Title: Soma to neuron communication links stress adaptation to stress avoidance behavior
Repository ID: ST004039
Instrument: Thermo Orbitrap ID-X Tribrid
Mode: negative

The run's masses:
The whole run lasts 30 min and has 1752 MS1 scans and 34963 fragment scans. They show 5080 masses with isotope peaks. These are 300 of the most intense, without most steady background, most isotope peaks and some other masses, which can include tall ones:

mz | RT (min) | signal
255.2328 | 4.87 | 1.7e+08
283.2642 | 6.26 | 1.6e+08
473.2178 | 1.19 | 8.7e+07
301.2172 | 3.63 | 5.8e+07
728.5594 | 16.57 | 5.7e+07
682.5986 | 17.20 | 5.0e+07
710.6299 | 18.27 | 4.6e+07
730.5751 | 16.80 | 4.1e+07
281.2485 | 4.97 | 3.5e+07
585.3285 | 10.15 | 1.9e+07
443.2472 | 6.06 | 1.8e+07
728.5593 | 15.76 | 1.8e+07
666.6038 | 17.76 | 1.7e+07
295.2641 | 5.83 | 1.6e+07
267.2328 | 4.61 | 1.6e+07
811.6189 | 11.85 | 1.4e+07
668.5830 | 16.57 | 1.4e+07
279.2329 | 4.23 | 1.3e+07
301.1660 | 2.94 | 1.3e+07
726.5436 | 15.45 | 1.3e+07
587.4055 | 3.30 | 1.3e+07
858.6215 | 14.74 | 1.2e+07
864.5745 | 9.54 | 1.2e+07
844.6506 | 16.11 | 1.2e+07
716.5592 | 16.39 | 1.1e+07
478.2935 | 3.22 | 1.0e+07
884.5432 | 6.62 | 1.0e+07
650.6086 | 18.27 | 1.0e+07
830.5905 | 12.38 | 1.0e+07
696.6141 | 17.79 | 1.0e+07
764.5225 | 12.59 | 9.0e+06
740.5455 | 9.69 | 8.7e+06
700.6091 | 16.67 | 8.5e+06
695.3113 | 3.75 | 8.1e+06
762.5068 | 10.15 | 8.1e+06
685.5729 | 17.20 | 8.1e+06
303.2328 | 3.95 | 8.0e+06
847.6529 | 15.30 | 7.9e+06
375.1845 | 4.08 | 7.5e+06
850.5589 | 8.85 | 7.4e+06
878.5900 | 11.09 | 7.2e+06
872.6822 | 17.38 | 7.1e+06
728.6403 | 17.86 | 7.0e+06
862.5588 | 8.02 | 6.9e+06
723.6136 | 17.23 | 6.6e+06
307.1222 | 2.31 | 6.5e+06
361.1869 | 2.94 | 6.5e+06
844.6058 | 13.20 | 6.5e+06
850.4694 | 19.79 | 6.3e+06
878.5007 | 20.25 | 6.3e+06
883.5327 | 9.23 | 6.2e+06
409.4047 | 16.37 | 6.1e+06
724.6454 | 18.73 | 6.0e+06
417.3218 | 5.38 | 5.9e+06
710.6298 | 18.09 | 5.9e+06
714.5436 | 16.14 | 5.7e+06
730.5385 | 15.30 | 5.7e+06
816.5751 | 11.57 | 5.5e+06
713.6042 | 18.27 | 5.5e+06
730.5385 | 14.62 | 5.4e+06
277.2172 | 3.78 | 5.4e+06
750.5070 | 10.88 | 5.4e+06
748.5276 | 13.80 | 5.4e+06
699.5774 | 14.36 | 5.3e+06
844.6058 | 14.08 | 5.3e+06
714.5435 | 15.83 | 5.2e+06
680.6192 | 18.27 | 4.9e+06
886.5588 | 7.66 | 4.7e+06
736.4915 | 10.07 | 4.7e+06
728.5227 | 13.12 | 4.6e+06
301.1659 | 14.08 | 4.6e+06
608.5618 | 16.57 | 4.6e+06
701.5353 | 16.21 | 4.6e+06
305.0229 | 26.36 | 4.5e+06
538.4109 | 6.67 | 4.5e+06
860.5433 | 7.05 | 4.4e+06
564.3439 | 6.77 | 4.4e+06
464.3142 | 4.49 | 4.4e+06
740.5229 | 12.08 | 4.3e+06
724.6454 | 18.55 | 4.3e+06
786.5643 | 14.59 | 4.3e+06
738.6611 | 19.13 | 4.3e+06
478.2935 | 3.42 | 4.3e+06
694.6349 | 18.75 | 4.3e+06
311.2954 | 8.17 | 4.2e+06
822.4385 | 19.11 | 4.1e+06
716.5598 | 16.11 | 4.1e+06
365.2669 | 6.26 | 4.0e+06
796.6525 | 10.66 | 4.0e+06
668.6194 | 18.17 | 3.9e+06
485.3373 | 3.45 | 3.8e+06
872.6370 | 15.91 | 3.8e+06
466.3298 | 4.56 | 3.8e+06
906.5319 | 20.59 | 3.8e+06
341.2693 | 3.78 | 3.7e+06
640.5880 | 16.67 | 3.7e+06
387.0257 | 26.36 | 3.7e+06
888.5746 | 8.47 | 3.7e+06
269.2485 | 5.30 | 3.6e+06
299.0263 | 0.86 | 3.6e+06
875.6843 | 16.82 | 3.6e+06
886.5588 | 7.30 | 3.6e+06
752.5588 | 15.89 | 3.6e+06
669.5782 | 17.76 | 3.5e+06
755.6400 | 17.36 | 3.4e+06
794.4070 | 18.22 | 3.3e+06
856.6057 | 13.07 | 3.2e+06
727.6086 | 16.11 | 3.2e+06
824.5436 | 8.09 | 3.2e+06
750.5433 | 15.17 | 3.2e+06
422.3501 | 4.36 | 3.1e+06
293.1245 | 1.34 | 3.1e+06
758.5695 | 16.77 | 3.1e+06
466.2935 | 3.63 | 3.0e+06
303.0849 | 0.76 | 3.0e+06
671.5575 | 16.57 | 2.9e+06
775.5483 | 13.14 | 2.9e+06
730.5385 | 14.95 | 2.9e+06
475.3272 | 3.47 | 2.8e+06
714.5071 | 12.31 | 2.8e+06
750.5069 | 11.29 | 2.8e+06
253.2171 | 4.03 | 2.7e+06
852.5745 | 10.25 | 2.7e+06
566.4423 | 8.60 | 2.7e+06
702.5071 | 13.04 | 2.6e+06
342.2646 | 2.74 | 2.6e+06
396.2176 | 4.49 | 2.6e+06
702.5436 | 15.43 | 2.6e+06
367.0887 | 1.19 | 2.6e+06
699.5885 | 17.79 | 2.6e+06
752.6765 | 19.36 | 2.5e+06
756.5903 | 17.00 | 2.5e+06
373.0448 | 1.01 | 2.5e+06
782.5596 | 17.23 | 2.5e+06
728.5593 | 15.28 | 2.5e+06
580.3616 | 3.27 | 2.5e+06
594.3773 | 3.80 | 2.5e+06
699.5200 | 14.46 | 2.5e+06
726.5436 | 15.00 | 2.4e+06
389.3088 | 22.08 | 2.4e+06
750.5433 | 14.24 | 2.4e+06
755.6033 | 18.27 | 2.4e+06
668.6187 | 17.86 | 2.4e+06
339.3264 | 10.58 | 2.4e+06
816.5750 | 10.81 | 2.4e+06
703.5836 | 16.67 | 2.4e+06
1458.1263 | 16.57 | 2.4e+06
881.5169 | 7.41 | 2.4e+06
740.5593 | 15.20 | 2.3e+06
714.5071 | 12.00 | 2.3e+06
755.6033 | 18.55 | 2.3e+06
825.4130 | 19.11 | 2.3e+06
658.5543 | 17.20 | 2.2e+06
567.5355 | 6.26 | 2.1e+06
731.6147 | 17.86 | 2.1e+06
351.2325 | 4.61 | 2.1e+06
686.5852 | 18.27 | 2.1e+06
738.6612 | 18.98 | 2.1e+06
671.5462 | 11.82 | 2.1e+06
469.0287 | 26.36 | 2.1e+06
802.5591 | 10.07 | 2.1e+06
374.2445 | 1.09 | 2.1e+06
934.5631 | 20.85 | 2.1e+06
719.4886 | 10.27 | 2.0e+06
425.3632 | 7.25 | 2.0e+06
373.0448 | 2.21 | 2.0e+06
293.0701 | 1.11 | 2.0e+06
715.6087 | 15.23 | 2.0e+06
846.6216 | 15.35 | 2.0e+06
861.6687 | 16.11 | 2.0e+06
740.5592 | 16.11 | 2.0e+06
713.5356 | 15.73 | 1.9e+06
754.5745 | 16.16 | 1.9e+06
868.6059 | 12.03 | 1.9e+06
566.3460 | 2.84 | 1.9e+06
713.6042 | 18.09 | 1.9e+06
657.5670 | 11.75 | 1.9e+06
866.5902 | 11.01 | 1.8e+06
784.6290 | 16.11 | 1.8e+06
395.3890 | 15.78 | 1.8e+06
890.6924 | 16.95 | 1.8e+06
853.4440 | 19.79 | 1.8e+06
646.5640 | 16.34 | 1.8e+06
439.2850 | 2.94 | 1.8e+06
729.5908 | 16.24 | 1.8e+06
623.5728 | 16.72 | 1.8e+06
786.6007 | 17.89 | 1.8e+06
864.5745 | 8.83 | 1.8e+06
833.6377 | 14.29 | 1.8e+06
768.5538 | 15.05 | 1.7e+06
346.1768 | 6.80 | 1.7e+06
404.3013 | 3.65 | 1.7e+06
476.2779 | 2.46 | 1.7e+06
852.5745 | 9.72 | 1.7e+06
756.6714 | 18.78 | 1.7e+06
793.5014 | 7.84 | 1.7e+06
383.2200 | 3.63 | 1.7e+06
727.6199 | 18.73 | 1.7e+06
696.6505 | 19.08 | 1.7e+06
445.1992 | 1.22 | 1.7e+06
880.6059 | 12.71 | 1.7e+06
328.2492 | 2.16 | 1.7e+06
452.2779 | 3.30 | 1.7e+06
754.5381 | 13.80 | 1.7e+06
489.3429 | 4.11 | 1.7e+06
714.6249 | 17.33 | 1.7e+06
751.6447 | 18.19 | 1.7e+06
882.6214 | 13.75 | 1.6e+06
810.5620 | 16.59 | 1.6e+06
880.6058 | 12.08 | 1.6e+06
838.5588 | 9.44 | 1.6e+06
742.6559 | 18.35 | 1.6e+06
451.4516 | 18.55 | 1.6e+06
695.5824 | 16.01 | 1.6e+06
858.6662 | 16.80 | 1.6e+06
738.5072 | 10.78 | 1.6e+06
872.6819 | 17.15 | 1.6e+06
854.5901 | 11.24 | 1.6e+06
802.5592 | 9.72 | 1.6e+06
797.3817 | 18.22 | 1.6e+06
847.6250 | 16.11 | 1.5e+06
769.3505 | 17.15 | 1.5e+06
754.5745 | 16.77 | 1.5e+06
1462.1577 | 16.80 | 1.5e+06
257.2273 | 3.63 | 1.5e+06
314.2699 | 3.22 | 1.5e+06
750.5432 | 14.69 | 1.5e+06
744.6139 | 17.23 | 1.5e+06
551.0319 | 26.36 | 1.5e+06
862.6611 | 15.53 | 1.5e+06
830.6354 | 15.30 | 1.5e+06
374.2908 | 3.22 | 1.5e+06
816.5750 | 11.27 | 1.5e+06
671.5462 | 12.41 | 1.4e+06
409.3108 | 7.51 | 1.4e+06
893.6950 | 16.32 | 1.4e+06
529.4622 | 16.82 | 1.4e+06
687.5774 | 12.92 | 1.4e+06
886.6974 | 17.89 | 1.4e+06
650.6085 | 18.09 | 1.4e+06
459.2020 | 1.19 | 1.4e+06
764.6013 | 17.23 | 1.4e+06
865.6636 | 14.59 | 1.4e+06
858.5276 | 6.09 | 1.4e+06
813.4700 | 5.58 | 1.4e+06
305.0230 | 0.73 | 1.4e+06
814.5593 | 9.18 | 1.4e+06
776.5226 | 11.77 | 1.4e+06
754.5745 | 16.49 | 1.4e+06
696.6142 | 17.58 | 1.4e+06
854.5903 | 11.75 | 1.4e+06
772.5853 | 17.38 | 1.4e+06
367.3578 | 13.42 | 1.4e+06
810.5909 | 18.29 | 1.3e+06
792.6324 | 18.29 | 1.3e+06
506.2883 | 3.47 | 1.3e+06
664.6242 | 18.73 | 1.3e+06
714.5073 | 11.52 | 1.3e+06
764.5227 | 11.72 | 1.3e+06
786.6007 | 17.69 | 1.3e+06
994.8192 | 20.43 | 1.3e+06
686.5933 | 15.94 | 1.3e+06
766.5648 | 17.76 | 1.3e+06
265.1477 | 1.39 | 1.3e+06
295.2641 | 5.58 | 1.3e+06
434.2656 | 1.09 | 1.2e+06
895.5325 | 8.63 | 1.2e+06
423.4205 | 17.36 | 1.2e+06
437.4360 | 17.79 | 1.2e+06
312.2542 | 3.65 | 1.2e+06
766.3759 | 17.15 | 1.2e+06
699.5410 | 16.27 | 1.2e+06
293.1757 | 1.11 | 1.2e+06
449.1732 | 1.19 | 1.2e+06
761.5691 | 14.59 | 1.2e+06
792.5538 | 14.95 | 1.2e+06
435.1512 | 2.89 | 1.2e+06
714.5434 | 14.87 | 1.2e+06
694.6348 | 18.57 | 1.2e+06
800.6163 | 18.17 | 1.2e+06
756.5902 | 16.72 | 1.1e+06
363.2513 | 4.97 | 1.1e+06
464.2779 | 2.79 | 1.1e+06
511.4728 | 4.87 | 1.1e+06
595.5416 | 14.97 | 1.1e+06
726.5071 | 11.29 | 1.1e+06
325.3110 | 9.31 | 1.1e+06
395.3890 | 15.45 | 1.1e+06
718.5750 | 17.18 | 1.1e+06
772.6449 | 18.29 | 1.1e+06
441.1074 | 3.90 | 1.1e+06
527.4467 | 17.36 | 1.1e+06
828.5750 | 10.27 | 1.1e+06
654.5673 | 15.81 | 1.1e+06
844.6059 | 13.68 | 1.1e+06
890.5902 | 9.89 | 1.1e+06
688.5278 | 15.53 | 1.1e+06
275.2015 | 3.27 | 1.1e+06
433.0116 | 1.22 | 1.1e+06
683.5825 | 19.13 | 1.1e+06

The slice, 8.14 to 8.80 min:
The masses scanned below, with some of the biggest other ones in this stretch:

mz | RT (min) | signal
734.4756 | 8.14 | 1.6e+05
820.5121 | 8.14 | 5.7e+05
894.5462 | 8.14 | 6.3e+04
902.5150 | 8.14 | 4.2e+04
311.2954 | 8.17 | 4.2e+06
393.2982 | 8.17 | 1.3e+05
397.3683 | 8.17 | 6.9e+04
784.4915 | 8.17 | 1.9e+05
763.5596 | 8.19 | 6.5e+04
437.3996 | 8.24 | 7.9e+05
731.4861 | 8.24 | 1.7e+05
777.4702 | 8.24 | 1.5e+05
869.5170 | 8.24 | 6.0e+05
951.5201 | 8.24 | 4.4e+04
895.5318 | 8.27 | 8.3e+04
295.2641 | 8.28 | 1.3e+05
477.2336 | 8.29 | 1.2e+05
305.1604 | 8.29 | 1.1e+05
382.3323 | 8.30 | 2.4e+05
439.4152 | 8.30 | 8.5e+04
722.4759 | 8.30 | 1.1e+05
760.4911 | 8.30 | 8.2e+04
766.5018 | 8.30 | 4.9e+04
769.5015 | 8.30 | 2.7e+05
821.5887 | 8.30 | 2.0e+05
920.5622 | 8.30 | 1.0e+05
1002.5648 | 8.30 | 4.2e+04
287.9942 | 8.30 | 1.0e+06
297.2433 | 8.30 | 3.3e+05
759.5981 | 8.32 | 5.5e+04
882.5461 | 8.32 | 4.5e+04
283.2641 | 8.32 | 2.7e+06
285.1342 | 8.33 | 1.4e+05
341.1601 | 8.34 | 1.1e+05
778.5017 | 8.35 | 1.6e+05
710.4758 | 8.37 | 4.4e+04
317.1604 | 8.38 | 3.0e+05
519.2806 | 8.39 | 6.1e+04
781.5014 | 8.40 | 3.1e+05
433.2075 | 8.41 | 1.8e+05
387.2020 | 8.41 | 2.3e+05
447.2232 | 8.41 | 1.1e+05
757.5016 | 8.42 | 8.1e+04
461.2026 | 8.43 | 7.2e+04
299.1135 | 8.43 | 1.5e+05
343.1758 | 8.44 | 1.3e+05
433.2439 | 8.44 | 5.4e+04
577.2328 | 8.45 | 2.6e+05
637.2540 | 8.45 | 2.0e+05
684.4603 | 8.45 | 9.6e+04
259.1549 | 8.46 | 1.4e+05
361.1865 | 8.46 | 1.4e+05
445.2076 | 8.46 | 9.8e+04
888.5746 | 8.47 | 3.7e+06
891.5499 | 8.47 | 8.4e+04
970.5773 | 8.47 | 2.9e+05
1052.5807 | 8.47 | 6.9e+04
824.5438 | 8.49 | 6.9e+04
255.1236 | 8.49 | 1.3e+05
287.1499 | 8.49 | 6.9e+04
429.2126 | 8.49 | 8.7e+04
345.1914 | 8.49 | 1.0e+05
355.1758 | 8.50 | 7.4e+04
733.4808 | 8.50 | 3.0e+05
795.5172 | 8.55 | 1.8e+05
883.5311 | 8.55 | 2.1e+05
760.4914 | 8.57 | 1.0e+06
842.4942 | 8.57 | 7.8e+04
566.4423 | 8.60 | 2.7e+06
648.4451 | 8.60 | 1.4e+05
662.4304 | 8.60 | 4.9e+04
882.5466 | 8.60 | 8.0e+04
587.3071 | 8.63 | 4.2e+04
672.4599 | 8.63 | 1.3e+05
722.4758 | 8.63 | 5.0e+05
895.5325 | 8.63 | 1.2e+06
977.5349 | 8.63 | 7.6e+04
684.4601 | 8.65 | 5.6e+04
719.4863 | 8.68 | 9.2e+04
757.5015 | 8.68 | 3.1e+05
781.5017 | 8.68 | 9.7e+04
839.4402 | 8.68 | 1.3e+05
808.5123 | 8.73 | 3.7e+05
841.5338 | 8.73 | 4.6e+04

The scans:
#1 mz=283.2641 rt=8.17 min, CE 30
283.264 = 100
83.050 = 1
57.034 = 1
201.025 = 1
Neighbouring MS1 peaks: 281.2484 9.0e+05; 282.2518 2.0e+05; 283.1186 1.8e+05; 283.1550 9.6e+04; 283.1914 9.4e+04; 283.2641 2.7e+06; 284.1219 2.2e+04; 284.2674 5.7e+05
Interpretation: Best ion formula, uncertain: C18H35O2-. Possibly formed in the source.
Annotated peaks:
  57.034: C3H5O-
  83.050: C5H7O-
  283.264: precursor

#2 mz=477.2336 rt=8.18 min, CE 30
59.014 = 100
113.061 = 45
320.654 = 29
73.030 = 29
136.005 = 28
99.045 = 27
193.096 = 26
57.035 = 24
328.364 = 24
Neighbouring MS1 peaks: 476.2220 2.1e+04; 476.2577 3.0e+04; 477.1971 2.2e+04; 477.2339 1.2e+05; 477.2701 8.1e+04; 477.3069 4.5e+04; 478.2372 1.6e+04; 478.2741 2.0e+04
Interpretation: The ion is C22H37O11-. This scan alone may not settle the call. The spectrum may be mixed.
Annotated peaks:
  57.035: C3H5O-
  59.014: C2H3O2-
  73.030: C3H5O2-
  99.045: C5H7O2-
  113.061: C6H9O2-

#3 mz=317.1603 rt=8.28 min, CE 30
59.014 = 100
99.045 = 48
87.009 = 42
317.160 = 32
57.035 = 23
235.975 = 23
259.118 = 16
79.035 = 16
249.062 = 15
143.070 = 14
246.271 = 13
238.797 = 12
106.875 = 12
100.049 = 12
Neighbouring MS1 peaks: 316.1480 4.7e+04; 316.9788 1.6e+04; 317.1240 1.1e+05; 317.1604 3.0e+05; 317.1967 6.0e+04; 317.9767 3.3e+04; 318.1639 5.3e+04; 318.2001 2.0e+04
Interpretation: Best ion formula, uncertain: C15H25O7-.
Annotated peaks:
  57.035: C3H5O-
  59.014: C2H3O2-
  87.009: C3H3O3-
  99.045: C5H7O2-
  317.160: precursor

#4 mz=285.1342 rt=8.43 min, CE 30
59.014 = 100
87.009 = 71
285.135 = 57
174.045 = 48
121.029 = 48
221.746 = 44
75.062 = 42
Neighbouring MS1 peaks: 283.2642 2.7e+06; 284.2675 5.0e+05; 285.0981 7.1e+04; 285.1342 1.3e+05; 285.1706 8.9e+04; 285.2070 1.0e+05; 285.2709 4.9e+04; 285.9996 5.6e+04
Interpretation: The ion is C14H21O6-. This scan alone may not settle the call. The spectrum may be mixed.
Annotated peaks:
  59.014: C2H3O2-
  87.009: C3H3O3-
  121.029: C7H5O2-
  285.135: precursor

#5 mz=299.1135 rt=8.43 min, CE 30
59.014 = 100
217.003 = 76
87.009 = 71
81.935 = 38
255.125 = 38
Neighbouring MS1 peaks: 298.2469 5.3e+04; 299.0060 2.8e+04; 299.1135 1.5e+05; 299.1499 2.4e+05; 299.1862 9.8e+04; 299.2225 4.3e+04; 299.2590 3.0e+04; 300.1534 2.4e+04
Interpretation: Best ion formula, uncertain: C14H19O7-. This scan alone may not settle the call. The spectrum may be mixed.
Annotated peaks:
  59.014: C2H3O2-
  87.009: C3H3O3-

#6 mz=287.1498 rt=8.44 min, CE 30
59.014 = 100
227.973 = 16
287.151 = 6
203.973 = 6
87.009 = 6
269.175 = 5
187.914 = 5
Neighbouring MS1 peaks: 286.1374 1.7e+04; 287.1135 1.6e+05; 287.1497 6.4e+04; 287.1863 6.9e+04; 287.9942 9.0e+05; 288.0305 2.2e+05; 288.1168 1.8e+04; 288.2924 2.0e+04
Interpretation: Best ion formula, uncertain: C14H23O6-. The spectrum may be mixed.
Annotated peaks:
  59.014: C2H3O2-
  87.009: C3H3O3-
  287.151: precursor

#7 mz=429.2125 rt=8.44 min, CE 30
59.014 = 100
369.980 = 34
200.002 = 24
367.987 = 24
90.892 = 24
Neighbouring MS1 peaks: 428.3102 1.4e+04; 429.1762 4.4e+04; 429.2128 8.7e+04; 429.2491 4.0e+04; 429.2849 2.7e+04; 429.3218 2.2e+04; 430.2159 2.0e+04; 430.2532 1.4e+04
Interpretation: Best ion formula, uncertain: C21H33O9-. The spectrum may be mixed.

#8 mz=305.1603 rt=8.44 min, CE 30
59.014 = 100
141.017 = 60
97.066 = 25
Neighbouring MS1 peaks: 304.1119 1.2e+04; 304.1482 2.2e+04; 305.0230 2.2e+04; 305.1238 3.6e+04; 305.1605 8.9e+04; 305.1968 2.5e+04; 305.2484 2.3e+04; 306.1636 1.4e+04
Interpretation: Best ion formula, uncertain: C14H25O7-. This scan alone may not settle the call. The spectrum may be mixed.
Annotated peaks:
  59.014: C2H3O2-
  97.066: C6H9O-

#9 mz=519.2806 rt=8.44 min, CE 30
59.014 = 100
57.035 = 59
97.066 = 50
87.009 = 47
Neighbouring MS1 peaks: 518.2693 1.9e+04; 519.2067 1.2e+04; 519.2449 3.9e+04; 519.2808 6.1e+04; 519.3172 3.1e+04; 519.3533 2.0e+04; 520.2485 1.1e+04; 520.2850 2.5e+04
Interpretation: Best ion formula, uncertain: C25H43O11-. This ion alone may not settle the call. The spectrum may be mixed.
Annotated peaks:
  57.035: C3H5O-
  59.014: C2H3O2-
  87.009: C3H3O3-
  97.066: C6H9O-

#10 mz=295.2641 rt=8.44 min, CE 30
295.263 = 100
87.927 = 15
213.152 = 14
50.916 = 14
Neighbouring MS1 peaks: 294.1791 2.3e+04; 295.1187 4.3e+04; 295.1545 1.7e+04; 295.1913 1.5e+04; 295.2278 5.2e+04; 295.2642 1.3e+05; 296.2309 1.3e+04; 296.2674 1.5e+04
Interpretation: Best ion formula, uncertain: C19H35O2-. This ion alone may not settle the call.

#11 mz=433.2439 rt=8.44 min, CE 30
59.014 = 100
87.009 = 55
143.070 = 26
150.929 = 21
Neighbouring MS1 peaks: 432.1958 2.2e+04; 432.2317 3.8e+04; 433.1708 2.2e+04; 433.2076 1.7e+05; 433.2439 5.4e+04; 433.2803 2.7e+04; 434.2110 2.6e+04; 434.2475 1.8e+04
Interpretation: Best ion formula, uncertain: C21H37O9-. The spectrum may be mixed.
Annotated peaks:
  59.014: C2H3O2-
  87.009: C3H3O3-

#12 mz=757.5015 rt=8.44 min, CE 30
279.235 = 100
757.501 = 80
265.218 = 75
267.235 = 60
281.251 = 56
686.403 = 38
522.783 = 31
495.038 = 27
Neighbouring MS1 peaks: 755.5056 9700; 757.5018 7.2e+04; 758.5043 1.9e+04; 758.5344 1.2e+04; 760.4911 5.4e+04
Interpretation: Best ion formula, uncertain: C41H74O10P-. This scan alone may not settle the call.

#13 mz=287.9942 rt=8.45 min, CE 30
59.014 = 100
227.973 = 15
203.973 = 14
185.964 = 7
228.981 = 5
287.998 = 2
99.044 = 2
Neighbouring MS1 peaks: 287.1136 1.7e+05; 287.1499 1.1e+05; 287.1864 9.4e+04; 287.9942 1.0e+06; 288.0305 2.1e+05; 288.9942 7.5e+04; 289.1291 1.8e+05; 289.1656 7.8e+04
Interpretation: Mass differences fit C2H4O2 to 227.973. Candidate ion formulas, none certain: C8H8N3O5P2-, score 0.61. If right, neutral C8H9N3O5P2, [M-H]-. Assuming C8H8N3O5P2-: assigned product ions: 227.973 C6H4N3O3P2-, 203.973 C4H4N3O3P2-, 59.014 C2H3O2-. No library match.

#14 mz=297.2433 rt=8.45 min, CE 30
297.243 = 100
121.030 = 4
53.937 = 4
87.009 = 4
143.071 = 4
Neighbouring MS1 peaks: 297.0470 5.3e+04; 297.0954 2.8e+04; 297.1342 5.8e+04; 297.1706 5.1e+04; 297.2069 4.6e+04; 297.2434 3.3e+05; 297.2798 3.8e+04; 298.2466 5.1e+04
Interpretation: Best ion formula, uncertain: C18H33O3-.

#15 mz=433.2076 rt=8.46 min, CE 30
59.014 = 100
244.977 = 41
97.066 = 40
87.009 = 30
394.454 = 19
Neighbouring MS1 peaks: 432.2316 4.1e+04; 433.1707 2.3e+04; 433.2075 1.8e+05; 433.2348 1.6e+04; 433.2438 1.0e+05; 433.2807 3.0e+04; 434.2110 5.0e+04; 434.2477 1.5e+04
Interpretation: Best ion formula, uncertain: C20H33O10-. This scan alone may not settle the call. The spectrum may be mixed.
Annotated peaks:
  59.014: C2H3O2-
  87.009: C3H3O3-
  97.066: C6H9O-

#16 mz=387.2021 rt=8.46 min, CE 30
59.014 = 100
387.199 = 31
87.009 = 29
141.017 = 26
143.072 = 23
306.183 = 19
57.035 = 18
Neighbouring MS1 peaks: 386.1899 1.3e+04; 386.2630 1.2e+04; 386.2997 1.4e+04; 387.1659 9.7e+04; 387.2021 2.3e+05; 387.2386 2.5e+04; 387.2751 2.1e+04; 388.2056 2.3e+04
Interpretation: Best ion formula, uncertain: C19H31O8-.
Annotated peaks:
  57.035: C3H5O-
  59.014: C2H3O2-
  87.009: C3H3O3-
  143.072: C7H11O3-
  306.183: C18H26O4-•
  387.199: precursor

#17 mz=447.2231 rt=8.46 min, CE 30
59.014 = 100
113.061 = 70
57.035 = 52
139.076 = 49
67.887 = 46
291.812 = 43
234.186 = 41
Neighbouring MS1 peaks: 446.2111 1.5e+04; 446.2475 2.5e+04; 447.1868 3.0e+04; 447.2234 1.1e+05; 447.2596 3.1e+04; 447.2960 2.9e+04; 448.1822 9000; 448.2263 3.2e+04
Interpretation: Best ion formula, uncertain: C21H35O10-.
Annotated peaks:
  57.035: C3H5O-
  59.014: C2H3O2-
  113.061: C6H9O2-
  139.076: C8H11O2-

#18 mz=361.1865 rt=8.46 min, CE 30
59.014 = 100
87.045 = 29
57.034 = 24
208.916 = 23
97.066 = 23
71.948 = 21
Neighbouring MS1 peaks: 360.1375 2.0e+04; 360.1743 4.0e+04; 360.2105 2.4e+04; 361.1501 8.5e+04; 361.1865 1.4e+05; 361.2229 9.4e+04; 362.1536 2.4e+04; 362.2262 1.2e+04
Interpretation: Best ion formula, uncertain: C17H29O8-. The spectrum may be mixed.
Annotated peaks:
  57.034: C3H5O-
  59.014: C2H3O2-
  87.045: C4H7O2-
  97.066: C6H9O-

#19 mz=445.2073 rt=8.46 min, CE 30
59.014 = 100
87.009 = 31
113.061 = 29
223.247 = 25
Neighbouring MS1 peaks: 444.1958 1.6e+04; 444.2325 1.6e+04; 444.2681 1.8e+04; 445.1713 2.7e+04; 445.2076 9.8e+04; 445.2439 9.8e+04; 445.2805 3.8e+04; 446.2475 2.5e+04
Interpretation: Best ion formula, uncertain: C21H33O10-. The spectrum may be mixed.
Annotated peaks:
  59.014: C2H3O2-
  87.009: C3H3O3-
  113.061: C6H9O2-

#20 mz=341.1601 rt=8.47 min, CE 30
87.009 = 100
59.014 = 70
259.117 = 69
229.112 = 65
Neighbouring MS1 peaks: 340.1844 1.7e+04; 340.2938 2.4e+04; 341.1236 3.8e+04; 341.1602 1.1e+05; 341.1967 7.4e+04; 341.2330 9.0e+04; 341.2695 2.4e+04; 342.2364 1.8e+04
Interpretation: Best ion formula, uncertain: C17H25O7-. The spectrum may be mixed.
Annotated peaks:
  59.014: C2H3O2-
  87.009: C3H3O3-

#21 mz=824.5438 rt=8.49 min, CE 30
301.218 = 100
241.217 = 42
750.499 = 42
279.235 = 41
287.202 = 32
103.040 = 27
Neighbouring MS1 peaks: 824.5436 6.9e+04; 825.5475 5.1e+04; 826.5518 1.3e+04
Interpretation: C45H79NO10P-; most likely C43H76NO8P as [M+CH3COO]-. No structure assigned. Class: Glycerophospholipids.
Annotated peaks:
  103.040: C4H7O3-
  241.217: C15H29O2-
  287.202: C19H27O2-
  301.218: C20H29O2-

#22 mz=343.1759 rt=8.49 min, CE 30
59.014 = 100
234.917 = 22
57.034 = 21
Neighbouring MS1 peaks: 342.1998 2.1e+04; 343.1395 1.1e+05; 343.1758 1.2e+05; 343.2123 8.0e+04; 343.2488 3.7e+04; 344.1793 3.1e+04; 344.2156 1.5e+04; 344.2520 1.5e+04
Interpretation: The ion is C17H27O7-.
Annotated peaks:
  57.034: C3H5O-
  59.014: C2H3O2-

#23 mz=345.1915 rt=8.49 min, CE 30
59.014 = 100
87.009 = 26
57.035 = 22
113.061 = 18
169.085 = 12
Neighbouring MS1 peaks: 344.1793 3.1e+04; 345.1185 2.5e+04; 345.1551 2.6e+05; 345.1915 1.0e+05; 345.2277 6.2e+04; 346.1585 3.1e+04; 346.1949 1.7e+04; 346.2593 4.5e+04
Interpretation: The ion is C17H29O7-.
Annotated peaks:
  57.035: C3H5O-
  59.014: C2H3O2-
  87.009: C3H3O3-
  113.061: C6H9O2-

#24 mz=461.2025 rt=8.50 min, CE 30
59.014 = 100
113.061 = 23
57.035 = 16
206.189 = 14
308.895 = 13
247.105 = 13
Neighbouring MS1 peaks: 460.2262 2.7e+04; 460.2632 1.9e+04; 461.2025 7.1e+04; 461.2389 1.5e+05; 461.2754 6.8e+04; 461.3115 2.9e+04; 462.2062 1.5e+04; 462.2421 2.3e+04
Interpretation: The ion is C21H33O11-.
Annotated peaks:
  57.035: C3H5O-
  59.014: C2H3O2-
  113.061: C6H9O2-

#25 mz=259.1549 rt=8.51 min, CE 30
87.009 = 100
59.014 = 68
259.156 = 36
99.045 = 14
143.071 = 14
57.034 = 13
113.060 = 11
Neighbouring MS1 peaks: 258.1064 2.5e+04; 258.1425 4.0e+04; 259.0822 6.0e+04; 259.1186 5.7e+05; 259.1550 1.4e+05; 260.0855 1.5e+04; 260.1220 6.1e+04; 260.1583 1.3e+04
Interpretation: The ion is C13H23O5-.
Annotated peaks:
  57.034: C3H5O-
  59.014: C2H3O2-
  87.009: C3H3O3-
  99.045: C5H7O2-
  113.060: C6H9O2-
  143.071: C7H11O3-
  259.156: precursor

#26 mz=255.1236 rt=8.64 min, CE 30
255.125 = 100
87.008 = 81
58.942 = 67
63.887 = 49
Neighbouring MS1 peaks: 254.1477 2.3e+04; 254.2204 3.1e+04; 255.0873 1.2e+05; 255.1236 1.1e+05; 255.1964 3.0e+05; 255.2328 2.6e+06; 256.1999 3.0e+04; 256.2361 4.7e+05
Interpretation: The ion is C13H19O5-. This scan alone may not settle the call. The spectrum may be mixed.

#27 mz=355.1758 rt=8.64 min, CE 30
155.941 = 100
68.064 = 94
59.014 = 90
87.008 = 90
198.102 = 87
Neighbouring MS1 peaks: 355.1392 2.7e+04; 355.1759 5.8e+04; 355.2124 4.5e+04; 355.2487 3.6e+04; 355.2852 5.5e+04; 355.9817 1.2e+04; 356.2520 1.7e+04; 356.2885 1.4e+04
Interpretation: Best ion formula, uncertain: C18H27O7-. The spectrum may be mixed.
Annotated peaks:
  59.014: C2H3O2-
  87.008: C3H3O3-

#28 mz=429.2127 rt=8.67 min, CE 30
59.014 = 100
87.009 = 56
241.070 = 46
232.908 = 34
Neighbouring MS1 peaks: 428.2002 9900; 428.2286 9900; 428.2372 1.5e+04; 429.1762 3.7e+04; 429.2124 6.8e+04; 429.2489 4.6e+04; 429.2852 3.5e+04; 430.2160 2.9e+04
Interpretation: Best ion formula, uncertain: C21H33O9-. This scan alone may not settle the call. The spectrum may be mixed.
Annotated peaks:
  59.014: C2H3O2-
  87.009: C3H3O3-

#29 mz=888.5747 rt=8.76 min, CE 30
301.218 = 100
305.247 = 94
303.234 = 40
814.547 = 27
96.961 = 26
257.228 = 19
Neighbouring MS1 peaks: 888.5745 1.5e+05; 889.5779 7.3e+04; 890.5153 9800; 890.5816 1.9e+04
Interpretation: C50H83NO10P-; most likely C49H82NO8P as [M+HCOO]-. No structure assigned.

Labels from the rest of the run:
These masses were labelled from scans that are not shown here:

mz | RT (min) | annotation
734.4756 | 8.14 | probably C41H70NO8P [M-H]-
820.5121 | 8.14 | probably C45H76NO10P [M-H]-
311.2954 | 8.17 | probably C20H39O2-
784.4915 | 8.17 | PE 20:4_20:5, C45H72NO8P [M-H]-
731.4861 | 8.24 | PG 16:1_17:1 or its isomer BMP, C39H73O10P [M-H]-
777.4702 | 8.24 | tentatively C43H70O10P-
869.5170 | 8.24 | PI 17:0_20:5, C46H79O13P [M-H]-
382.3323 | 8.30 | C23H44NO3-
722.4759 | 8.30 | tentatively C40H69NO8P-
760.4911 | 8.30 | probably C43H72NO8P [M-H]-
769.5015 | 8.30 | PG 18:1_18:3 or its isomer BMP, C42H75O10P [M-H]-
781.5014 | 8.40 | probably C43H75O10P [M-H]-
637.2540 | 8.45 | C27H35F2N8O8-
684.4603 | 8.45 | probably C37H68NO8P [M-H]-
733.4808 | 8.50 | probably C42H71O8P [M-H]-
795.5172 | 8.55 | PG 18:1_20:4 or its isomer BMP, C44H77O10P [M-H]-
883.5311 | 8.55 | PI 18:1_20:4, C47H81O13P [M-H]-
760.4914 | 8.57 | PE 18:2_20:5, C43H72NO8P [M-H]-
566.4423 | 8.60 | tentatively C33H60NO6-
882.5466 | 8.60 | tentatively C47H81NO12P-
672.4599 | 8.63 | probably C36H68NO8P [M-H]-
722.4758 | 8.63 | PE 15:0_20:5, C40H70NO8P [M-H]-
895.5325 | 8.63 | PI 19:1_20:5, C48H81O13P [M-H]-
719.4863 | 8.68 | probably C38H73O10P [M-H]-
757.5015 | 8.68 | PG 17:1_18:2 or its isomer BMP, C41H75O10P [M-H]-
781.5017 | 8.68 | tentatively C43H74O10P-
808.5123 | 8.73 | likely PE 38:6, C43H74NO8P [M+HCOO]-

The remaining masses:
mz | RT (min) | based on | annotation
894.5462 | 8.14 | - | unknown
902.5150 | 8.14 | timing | probably [M-H+CH3COONa]- of the molecule that gives 820.5121 (C45H76NO10P)
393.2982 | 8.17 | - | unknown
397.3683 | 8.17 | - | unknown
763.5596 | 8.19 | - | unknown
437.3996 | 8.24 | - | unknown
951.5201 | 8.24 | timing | probably [M-H+CH3COONa]- of the molecule that gives 869.5170 (PI 17:0_20:5)
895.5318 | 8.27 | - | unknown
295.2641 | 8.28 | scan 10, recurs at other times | tentatively C19H35O2- (perhaps background, or a peak's tail)
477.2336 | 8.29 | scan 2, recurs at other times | probably C22H37O11- (the spectrum may be mixed) (perhaps background, or a peak's tail)
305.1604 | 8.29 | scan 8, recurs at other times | tentatively C14H25O7- (the spectrum may be mixed) (perhaps background, or a peak's tail)
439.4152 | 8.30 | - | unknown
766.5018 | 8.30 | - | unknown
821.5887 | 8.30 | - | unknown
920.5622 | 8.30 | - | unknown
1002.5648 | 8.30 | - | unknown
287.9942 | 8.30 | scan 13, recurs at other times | unknown (perhaps background, or a peak's tail)
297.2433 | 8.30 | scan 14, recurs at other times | tentatively C18H33O3- (perhaps background, or a peak's tail)
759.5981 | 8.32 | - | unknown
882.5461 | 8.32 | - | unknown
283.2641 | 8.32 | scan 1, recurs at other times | tentatively C18H35O2- (perhaps background, or a peak's tail)
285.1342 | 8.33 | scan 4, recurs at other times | probably C14H21O6- (the spectrum may be mixed) (perhaps background, or a peak's tail)
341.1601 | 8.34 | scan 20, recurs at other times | tentatively C17H25O7- (the spectrum may be mixed) (perhaps background, or a peak's tail)
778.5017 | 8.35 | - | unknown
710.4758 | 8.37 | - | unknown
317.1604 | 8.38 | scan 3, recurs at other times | tentatively C15H25O7- (perhaps background, or a peak's tail)
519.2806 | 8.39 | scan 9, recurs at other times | tentatively C25H43O11- (the spectrum may be mixed) (perhaps background, or a peak's tail)
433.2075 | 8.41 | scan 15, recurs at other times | tentatively C20H33O10- (the spectrum may be mixed) (perhaps background, or a peak's tail)
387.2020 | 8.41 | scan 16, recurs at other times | tentatively C19H31O8- (perhaps background, or a peak's tail)
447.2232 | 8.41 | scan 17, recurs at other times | tentatively C21H35O10- (perhaps background, or a peak's tail)
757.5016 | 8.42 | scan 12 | tentatively C41H74O10P-
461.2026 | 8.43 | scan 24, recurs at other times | C21H33O11- (perhaps background, or a peak's tail)
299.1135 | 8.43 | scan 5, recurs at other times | tentatively C14H19O7- (the spectrum may be mixed) (perhaps background, or a peak's tail)
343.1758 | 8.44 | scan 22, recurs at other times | C17H27O7- (perhaps background, or a peak's tail)
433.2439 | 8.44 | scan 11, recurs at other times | tentatively C21H37O9- (the spectrum may be mixed) (perhaps background, or a peak's tail)
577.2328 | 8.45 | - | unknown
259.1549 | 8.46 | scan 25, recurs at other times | C13H23O5- (perhaps background, or a peak's tail)
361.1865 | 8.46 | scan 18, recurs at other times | tentatively C17H29O8- (the spectrum may be mixed) (perhaps background, or a peak's tail)
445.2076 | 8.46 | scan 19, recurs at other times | tentatively C21H33O10- (the spectrum may be mixed) (perhaps background, or a peak's tail)
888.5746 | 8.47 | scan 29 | probably C49H82NO8P [M+HCOO]-
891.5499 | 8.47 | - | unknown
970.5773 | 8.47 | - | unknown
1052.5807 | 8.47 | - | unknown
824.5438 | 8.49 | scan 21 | probably C43H76NO8P [M+CH3COO]-
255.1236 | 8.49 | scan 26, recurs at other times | probably C13H19O5- (the spectrum may be mixed) (perhaps background, or a peak's tail)
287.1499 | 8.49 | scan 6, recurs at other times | tentatively C14H23O6- (the spectrum may be mixed) (perhaps background, or a peak's tail)
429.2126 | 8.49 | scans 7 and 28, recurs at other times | tentatively C21H33O9- (the spectrum may be mixed) (perhaps background, or a peak's tail)
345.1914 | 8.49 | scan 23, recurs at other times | C17H29O7- (perhaps background, or a peak's tail)
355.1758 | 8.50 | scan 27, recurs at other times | tentatively C18H27O7- (the spectrum may be mixed) (perhaps background, or a peak's tail)
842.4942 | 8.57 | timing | probably [M-H+CH3COONa]- of the molecule that gives 760.4914 (PE 18:2_20:5)
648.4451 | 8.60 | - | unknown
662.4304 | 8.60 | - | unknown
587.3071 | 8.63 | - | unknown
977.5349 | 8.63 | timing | probably [M-H+CH3COONa]- of the molecule that gives 895.5325 (PI 19:1_20:5)
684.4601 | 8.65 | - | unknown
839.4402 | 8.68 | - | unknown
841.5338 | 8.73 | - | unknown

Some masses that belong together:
- At 8.14 min, 2 masses probably come from one molecule, C45H76NO10P: 820.5121 [M-H]- and 902.5150 [M-H+CH3COONa]-.
- At 8.24 min, 2 masses probably come from one molecule, PI 17:0_20:5 (C46H79O13P): 869.5170 [M-H]- and 951.5201 [M-H+CH3COONa]-.
- At 8.57 min, 2 masses probably come from one molecule, PE 18:2_20:5 (C43H72NO8P): 760.4914 [M-H]- and 842.4942 [M-H+CH3COONa]-.
- At 8.63 min, 2 masses probably come from one molecule, PI 19:1_20:5 (C48H81O13P): 895.5325 [M-H]- and 977.5349 [M-H+CH3COONa]-.